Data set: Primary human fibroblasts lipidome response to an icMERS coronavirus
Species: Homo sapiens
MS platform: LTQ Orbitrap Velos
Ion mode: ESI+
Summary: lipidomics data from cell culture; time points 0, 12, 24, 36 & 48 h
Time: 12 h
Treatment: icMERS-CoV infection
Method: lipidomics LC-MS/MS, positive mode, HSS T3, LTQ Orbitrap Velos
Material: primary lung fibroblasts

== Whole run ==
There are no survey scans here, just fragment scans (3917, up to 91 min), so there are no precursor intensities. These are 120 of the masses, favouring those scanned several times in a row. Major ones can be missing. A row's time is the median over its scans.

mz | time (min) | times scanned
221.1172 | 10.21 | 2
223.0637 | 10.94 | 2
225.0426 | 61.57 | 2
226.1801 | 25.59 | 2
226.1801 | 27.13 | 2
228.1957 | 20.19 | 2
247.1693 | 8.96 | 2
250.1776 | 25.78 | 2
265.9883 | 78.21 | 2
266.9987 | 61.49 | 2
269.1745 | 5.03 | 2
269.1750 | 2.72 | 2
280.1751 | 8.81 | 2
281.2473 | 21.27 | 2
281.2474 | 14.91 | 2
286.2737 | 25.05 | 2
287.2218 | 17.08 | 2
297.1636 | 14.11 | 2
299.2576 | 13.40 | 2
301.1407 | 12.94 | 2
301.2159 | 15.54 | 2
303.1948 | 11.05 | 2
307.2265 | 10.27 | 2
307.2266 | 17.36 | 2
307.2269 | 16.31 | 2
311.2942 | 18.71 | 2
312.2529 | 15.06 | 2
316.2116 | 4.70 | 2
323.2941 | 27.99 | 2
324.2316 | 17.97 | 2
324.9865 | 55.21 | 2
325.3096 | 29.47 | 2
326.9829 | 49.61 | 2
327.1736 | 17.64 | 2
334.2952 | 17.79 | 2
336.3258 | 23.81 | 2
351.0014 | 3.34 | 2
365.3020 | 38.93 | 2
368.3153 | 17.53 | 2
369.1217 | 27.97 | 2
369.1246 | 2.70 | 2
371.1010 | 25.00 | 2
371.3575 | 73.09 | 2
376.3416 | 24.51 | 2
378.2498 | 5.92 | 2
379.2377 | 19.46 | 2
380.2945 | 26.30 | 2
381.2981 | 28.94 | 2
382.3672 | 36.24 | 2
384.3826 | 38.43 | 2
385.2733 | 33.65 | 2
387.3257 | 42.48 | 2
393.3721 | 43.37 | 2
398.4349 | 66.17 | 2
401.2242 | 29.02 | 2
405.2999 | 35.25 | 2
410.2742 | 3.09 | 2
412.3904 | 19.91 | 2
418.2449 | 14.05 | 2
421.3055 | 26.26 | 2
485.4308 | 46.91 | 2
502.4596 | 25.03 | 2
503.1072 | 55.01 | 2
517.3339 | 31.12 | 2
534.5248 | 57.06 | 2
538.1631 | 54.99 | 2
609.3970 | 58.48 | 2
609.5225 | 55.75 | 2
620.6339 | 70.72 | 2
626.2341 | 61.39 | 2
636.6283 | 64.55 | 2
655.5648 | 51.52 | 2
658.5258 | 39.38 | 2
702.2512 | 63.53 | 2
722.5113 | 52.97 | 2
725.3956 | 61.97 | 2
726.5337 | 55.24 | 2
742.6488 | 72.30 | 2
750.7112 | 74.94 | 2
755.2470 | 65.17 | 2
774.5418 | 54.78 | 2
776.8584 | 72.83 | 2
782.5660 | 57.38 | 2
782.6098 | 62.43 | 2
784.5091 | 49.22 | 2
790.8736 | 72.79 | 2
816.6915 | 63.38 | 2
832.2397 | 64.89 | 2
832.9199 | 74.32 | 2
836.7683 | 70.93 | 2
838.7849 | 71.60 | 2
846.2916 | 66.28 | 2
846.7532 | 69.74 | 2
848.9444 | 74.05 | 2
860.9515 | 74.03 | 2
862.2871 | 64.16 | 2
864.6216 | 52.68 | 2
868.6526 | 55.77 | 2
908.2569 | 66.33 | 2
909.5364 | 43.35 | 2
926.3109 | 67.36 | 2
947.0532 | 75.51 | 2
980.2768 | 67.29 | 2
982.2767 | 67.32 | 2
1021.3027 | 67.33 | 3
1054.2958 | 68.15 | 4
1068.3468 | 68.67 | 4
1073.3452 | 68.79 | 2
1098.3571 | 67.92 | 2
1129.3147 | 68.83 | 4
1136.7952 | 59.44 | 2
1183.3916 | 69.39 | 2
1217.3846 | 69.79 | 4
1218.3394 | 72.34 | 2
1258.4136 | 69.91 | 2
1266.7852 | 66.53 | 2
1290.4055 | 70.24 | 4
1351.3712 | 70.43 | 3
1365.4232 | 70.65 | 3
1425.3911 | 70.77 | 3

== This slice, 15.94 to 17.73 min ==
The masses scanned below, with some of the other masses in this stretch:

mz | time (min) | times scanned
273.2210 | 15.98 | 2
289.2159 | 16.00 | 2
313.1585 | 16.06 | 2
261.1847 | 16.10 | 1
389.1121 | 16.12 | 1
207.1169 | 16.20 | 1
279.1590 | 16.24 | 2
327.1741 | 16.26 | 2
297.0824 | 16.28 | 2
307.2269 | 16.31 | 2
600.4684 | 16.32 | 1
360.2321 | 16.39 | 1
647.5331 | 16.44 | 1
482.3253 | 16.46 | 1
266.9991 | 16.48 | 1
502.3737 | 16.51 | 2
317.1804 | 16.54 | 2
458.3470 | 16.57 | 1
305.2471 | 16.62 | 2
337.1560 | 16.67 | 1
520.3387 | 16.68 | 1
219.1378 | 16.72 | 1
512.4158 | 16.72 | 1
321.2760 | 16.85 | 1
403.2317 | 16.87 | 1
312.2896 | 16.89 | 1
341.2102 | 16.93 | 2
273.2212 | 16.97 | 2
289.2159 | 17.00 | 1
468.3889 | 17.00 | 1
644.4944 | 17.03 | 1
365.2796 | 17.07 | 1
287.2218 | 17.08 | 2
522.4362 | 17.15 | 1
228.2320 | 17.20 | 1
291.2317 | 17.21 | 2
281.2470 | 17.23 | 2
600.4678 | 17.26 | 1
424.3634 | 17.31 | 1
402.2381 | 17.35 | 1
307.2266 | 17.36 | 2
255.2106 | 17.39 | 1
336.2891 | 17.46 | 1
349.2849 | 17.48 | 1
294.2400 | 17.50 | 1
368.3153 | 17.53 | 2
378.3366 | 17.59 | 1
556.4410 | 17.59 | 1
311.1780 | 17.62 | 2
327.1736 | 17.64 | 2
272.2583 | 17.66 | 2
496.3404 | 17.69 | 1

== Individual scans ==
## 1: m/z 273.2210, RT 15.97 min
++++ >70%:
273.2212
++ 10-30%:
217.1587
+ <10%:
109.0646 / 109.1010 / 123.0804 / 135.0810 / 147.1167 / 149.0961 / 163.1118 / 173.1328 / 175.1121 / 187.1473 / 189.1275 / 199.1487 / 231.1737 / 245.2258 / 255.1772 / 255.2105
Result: Composition C19H29O+; not identified further. Estimated probability 1.00.
Peak formulas, by exact mass: 109.0646 C7H9O+ | 109.1010 C8H13+ | 123.0804 C8H11O+ | 135.0810 C9H11O+ | 147.1167 C11H15+ | 149.0961 C10H13O+ | 163.1118 C11H15O+ | 173.1328 C13H17+ | 175.1121 C12H15O+ | 187.1473 C14H19+ | 189.1275 C13H17O+ | 199.1487 C15H19+ | 217.1587 C15H21O+ | 231.1737 C16H23O+ | 245.2258 C18H29+ | 255.2105 C19H27+ | 273.2212 precursor

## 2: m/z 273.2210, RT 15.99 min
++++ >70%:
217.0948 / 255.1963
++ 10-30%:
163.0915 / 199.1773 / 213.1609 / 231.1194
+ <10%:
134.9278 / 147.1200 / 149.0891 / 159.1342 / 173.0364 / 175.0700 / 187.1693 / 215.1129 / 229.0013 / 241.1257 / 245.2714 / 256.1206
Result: Composition C19H29O+; not identified further. This scan alone may not settle the call. Some main peaks are unassigned, so the spectrum may be mixed.

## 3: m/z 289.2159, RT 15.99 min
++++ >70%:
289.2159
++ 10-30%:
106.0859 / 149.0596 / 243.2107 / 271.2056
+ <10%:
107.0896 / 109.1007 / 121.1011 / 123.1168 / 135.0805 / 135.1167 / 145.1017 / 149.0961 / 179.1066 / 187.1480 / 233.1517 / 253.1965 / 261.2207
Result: Composition C19H29O2+; not identified further. Estimated probability 1.00.
Peak formulas, by exact mass: 109.1007 C8H13+ | 121.1011 C9H13+ | 123.1168 C9H15+ | 135.0805 C9H11O+ | 135.1167 C10H15+ | 145.1017 C11H13+ | 149.0596 C9H9O2+ | 149.0961 C10H13O+ | 179.1066 C11H15O2+ | 187.1480 C14H19+ | 243.2107 C18H27+ | 261.2207 C18H29O+ | 271.2056 C19H27O+ | 289.2159 precursor

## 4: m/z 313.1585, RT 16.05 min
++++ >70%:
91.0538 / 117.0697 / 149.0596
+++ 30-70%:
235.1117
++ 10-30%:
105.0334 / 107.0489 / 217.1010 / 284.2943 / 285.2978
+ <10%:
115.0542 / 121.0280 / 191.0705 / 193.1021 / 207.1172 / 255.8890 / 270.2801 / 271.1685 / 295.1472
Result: Best ion formula, uncertain: C23H21O+. This spectrum alone may not be enough to confirm it. Estimated probability 0.65.
Peak formulas, by exact mass: 91.0538 C7H7+ | 105.0334 C7H5O+ | 107.0489 C7H7O+ | 117.0697 C9H9+ | 217.1010 C17H13+ | 235.1117 C17H15O+ | 295.1472 C23H19+
Structure candidates for C23H20O [M+H]+, most likely first: 1,3,5-triphenylpent-4-en-1-one, O=C(CC(C=Cc1ccccc1)c1ccccc1)c1ccccc1: 11% | not listed: 89%

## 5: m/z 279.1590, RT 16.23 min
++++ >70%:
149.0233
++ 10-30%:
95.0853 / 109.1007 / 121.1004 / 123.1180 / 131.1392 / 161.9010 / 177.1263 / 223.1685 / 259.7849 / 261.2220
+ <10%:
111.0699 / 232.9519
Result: Ion C16H23O4+, likely [M+H]+ of C16H22O4; structure open. Estimated probability 0.90.
Peak formulas, by exact mass: 95.0853 C7H11+ | 109.1007 C8H13+ | 121.1004 C9H13+ | 149.0233 C8H5O3+ | 177.1263 C12H17O+ | 223.1685 C14H23O2+

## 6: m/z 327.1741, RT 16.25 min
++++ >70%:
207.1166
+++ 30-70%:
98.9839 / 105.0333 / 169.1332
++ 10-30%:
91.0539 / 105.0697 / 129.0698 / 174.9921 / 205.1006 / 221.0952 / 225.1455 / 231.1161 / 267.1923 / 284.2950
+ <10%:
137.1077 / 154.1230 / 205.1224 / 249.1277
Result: Best ion formula, uncertain: C24H23O+. Estimated probability 0.51.
Peak formulas, by exact mass: 91.0539 C7H7+ | 105.0333 C7H5O+ | 105.0697 C8H9+ | 129.0698 C10H9+ | 205.1006 C16H13+ | 207.1166 C16H15+ | 221.0952 C16H13O+ | 231.1161 C18H15+ | 249.1277 C18H17O+
Structure candidates for C24H22O [M+H]+, most likely first: O=C(CC(CC=Cc1ccccc1)c1ccccc1)c1ccccc1 (in silico): 7% | 1,3,4-triphenylhex-5-en-1-one, C=CC(c1ccccc1)C(CC(=O)c1ccccc1)c1ccccc1: 6% | CC(=CC(CC(=O)c1ccccc1)c1ccccc1)c1ccccc1 (in silico): 3% | not listed: 84%

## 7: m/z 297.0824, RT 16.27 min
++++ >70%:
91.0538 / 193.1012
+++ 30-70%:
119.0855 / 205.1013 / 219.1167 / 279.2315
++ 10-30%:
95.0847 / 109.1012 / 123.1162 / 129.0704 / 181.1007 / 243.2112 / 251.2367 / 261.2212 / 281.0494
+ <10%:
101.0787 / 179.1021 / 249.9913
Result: Fragments with one fitting formula: 95.0847 C7H11+, 91.0538 C7H7+. Commonly read as 91.0538 (benzyl or tropylium), though other structures fit.

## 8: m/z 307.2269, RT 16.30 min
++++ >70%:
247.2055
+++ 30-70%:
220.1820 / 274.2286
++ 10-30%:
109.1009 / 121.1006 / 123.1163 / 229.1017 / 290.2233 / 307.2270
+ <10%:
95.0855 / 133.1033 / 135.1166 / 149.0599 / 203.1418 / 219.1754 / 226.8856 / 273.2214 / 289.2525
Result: Ion C19H31O3+, likely [M+H]+ of C19H30O3; structure open. Estimated probability 0.79.
Peak formulas, by exact mass: 95.0855 C7H11+ | 109.1009 C8H13+ | 121.1006 C9H13+ | 123.1163 C9H15+ | 135.1166 C10H15+ | 149.0599 C9H9O2+ | 203.1418 C14H19O+ | 220.1820 C15H24O+• | 247.2055 C17H27O+ | 290.2233 C19H30O2+• | 307.2270 precursor

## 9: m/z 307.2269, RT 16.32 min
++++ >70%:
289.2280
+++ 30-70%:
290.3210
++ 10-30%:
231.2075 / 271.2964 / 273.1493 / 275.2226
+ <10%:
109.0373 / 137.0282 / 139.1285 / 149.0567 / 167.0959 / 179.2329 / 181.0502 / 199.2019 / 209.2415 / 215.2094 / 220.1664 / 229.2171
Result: Composition C19H31O3+; not identified further. This scan alone may not settle the call. Some main peaks are unassigned, so the spectrum may be mixed.

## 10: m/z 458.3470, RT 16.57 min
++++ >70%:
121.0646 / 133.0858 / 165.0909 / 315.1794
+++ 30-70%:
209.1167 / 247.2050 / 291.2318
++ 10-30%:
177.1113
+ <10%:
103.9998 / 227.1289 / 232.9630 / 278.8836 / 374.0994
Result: Ion C25H48NO6+, likely [M+NH4]+ of C25H44O6; structure open. Estimated probability 0.99.
Peak formulas, by exact mass: 121.0646 C8H9O+ | 165.0909 C10H13O2+ | 209.1167 C12H17O3+ | 247.2050 C17H27O+ | 315.1794 C16H27O6+
Structure candidates for C25H44O6 [M+NH4]+, most likely first: CCCCCCC(C)(C)c1ccc(OCCOCCOCCOCCOCCO)cc1: 43% | CCCCCCCCCc1ccc(OCCOCCOCCOCCOCCO)cc1: 11% | CCCCCC(C)(CC)c1ccc(OCCOCCOCCOCCOCCO)cc1: 4% | CCC(C)CCC(CC)c1ccc(OCCOCCOCCOCCOCCO)cc1: 4% | not listed: 38%

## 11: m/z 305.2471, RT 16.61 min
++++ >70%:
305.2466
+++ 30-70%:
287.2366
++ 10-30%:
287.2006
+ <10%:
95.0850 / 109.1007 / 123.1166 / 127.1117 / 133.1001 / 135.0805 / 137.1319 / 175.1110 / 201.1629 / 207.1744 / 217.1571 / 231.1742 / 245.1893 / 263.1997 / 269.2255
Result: Ion C20H33O2+, likely [M+H]+ of C20H32O2; structure open. Estimated probability 0.92.
Peak formulas, by exact mass: 95.0850 C7H11+ | 109.1007 C8H13+ | 123.1166 C9H15+ | 127.1117 C8H15O+ | 133.1001 C10H13+ | 135.0805 C9H11O+ | 137.1319 C10H17+ | 175.1110 C12H15O+ | 201.1629 C15H21+ | 207.1744 C14H23O+ | 231.1742 C16H23O+ | 245.1893 C17H25O+ | 263.1997 C17H27O2+ | 269.2255 C20H29+ | 287.2366 C20H31O+ | 305.2466 precursor
Structure candidates for C20H32O2 [M+H]+, most likely first: oryzalexin D, C=CC1(C)C=C2C(O)CC3C(C)(C)C(O)CCC3(C)C2CC1: 6% | CC1=CC23CC(O)C4C(C)(C)CCCC4(C)C2CCC1C3O: 4% | Isoamijiol, C=C1C(O)CCC2(C)CCC3=C(C(C)C)CCC3(C)CC12O: 3% | not listed: 87%

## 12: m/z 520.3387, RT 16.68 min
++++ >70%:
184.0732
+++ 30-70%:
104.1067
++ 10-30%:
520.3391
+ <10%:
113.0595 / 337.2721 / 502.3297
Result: Lipid: LPC 18:2 (C26H50NO7P, [M+H]+).
Peak formulas, by exact mass: 104.1067 C5H14NO+ | 184.0732 C5H15NO4P+ | 502.3297 C26H49NO6P+ | 520.3391 precursor

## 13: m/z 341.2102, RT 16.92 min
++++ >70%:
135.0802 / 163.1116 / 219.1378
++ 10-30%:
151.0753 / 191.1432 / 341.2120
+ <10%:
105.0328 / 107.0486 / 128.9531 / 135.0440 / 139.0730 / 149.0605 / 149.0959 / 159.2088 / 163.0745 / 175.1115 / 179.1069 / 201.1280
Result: Composition C22H29O3+; not identified further. Estimated probability 1.00.
Peak formulas, by exact mass: 105.0328 C7H5O+ | 107.0486 C7H7O+ | 135.0440 C8H7O2+ | 135.0802 C9H11O+ | 149.0605 C9H9O2+ | 149.0959 C10H13O+ | 151.0753 C9H11O2+ | 163.0745 C10H11O2+ | 163.1116 C11H15O+ | 175.1115 C12H15O+ | 179.1069 C11H15O2+ | 191.1432 C13H19O+ | 201.1280 C14H17O+ | 219.1378 C14H19O2+ | 341.2120 precursor

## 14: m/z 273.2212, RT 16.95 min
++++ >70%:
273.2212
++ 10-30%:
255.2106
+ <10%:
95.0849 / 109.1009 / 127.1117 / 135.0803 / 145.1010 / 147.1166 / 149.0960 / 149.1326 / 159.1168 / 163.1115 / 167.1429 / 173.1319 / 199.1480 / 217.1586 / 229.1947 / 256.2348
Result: Composition C19H29O+; not identified further. Estimated probability 1.00.
Peak formulas, by exact mass: 95.0849 C7H11+ | 109.1009 C8H13+ | 127.1117 C8H15O+ | 135.0803 C9H11O+ | 145.1010 C11H13+ | 147.1166 C11H15+ | 149.0960 C10H13O+ | 149.1326 C11H17+ | 159.1168 C12H15+ | 163.1115 C11H15O+ | 167.1429 C11H19O+ | 173.1319 C13H17+ | 199.1480 C15H19+ | 217.1586 C15H21O+ | 229.1947 C17H25+ | 255.2106 C19H27+ | 273.2212 precursor

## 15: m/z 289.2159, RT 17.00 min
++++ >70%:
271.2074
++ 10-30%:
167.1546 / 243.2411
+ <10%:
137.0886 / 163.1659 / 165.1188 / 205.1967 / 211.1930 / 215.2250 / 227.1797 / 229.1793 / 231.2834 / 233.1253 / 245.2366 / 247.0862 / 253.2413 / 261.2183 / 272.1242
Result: Best ion formula, uncertain: C19H29O2+.

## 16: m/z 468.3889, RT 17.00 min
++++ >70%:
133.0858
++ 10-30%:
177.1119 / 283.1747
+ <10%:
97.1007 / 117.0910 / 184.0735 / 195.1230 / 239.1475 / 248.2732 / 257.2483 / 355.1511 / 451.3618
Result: Tentatively Hexaethylene glycol monododecyl ether, CCCCCCCCCCCCOCCOCCOCCOCCOCCOCCO or a related isomer (C24H50O7, [M+NH4]+). Estimated probability 0.52.
Peak formulas, by exact mass: 195.1230 C8H19O5+ | 257.2483 C16H33O2+ | 283.1747 C12H27O7+ | 451.3618 C24H51O7+
Structure candidates for C24H50O7 [M+NH4]+, most likely first: Hexaethylene glycol monododecyl ether, CCCCCCCCCCCCOCCOCCOCCOCCOCCOCCO: 33% | not listed: 67%

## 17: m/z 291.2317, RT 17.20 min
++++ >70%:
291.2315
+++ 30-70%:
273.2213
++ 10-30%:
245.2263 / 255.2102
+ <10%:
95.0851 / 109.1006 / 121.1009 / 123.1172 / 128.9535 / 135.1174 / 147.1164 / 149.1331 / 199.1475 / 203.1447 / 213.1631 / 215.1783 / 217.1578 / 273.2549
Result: Ion C19H31O2+, likely [M+H]+ of C19H30O2; structure open. Estimated probability 0.94.
Peak formulas, by exact mass: 95.0851 C7H11+ | 109.1006 C8H13+ | 121.1009 C9H13+ | 123.1172 C9H15+ | 135.1174 C10H15+ | 147.1164 C11H15+ | 149.1331 C11H17+ | 213.1631 C16H21+ | 215.1783 C16H23+ | 217.1578 C15H21O+ | 245.2263 C18H29+ | 255.2102 C19H27+ | 273.2213 C19H29O+ | 291.2315 precursor

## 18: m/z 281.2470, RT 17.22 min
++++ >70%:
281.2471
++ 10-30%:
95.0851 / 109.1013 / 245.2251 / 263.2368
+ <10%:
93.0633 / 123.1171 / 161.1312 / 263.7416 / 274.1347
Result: Composition C18H33O2+; not identified further. Estimated probability 1.00.
Peak formulas, by exact mass: 95.0851 C7H11+ | 109.1013 C8H13+ | 123.1171 C9H15+ | 245.2251 C18H29+ | 263.2368 C18H31O+ | 281.2471 precursor

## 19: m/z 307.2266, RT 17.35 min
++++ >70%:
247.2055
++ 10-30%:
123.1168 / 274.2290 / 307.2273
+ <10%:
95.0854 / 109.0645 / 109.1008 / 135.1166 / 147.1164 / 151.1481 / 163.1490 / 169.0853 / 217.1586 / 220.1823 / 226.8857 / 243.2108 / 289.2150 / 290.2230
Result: Composition C19H31O3+; not identified further. Estimated probability 1.00.
Peak formulas, by exact mass: 95.0854 C7H11+ | 109.0645 C7H9O+ | 109.1008 C8H13+ | 123.1168 C9H15+ | 135.1166 C10H15+ | 147.1164 C11H15+ | 151.1481 C11H19+ | 169.0853 C9H13O3+ | 217.1586 C15H21O+ | 243.2108 C18H27+ | 247.2055 C17H27O+ | 289.2150 C19H29O2+ | 307.2273 precursor

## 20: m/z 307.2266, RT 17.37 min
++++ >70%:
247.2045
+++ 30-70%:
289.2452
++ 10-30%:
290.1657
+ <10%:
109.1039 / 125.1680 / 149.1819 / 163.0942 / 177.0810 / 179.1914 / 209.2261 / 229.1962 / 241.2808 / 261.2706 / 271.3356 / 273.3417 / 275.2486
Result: Ion C19H31O3+, likely [M+H]+ of C19H30O3; structure open. Estimated probability 0.78.
Peak formulas, by exact mass: 247.2045 C17H27O+
Structure candidates for C19H30O3 [M+H]+, most likely first: CC(=O)OCCCCC1OC2CCCCC2C2=CCCCC21: 39% | C=C1CCC2C(C)(C(=O)OC)CCCC2(C)C1CCC(C)=O: 4% | COC(=O)C1(C)CCC=C2C1CCC(C)C2(C)CCC(C)=O: 4% | not listed: 53%

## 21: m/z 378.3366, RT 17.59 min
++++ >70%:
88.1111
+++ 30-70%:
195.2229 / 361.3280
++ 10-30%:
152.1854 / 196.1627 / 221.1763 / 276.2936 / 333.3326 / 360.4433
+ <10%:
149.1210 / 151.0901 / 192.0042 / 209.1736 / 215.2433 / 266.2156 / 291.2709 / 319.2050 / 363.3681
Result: Best ion formula, uncertain: C24H44NO2+. Some main peaks are unassigned, so the spectrum may be mixed.

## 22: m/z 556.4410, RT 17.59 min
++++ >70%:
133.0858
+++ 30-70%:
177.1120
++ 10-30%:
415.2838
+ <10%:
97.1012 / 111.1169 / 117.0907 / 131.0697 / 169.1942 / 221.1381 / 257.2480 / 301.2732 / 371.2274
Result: Tentatively Octaethylene glycol monododecyl ether, CCCCCCCCCCCCOCCOCCOCCOCCOCCOCCOCCOCCO or a related isomer (C28H58O9, [M+NH4]+). Estimated probability 0.59.
Peak formulas, by exact mass: 97.1012 C7H13+ | 117.0907 C6H13O2+ | 133.0858 C6H13O3+ | 177.1120 C8H17O4+ | 257.2480 C16H33O2+

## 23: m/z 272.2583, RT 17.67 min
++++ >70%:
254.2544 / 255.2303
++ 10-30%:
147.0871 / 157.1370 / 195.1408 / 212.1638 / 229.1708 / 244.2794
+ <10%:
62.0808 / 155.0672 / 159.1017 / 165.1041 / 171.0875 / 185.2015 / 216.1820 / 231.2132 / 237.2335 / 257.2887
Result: Composition C16H34NO2+; not identified further. Some main peaks are unassigned, so the spectrum may be mixed.

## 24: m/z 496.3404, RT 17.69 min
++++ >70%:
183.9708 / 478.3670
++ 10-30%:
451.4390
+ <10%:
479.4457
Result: Best ion formula, uncertain: C24H51NO7P+. Some main peaks are unassigned, so the spectrum may be mixed.

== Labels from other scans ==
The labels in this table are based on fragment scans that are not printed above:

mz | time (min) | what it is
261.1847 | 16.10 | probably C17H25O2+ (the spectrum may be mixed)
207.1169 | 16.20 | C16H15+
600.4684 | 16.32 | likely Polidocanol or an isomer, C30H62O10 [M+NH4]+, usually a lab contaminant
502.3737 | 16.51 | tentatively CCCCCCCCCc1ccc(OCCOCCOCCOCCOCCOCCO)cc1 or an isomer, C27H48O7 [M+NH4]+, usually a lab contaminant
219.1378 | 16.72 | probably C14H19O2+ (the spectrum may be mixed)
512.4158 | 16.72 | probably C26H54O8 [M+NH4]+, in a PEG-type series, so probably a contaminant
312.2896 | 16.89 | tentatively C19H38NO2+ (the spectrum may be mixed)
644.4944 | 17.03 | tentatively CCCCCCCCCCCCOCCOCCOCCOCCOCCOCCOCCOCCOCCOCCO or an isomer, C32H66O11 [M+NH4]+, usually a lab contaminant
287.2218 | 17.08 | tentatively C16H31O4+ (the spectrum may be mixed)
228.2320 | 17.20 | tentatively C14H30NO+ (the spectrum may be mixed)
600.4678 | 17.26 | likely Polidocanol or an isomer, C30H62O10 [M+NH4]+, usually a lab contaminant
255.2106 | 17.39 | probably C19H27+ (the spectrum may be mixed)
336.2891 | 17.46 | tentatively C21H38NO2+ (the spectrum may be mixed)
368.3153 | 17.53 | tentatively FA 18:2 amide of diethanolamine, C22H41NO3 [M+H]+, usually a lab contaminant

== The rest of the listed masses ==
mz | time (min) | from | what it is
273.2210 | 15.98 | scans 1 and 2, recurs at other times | C19H29O+ (perhaps background, or a peak's tail)
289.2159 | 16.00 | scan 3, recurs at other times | C19H29O2+ (perhaps background, or a peak's tail)
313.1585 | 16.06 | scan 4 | tentatively C23H21O+
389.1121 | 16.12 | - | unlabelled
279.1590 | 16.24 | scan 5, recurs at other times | probably C16H22O4 [M+H]+ (perhaps background, or a peak's tail)
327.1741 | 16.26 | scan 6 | tentatively C24H23O+
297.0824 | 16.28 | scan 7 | unlabelled
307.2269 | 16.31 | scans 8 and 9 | probably C19H30O3 [M+H]+
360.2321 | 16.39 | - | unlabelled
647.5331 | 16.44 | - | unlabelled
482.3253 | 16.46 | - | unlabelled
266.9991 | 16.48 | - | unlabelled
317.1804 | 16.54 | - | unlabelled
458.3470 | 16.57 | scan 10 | probably C25H44O6 [M+NH4]+
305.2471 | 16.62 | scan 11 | probably C20H32O2 [M+H]+
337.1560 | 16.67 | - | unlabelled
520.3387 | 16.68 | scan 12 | LPC 18:2, C26H50NO7P [M+H]+
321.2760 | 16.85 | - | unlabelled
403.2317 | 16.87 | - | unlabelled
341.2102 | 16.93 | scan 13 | C22H29O3+
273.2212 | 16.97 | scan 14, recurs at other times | C19H29O+ (perhaps background, or a peak's tail)
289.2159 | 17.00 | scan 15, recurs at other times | tentatively C19H29O2+ (perhaps background, or a peak's tail)
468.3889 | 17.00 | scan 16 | tentatively Hexaethylene glycol monododecyl ether or an isomer, C24H50O7 [M+NH4]+, usually a lab contaminant
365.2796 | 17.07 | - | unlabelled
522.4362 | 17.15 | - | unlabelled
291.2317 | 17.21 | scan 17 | probably C19H30O2 [M+H]+
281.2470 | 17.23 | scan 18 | C18H33O2+
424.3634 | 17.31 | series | likely an ethoxylated polymer, in a series with steps of C2H4O
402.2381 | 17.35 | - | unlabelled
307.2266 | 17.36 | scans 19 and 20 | probably C19H30O3 [M+H]+
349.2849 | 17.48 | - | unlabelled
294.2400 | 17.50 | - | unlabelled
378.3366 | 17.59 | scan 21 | tentatively C24H44NO2+ (the spectrum may be mixed)
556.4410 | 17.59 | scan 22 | tentatively Octaethylene glycol monododecyl ether or an isomer, C28H58O9 [M+NH4]+, usually a lab contaminant
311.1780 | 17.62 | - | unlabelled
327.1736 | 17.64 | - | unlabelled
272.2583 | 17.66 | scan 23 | probably C16H34NO2+ (the spectrum may be mixed)
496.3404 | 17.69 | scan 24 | tentatively C24H51NO7P+ (the spectrum may be mixed)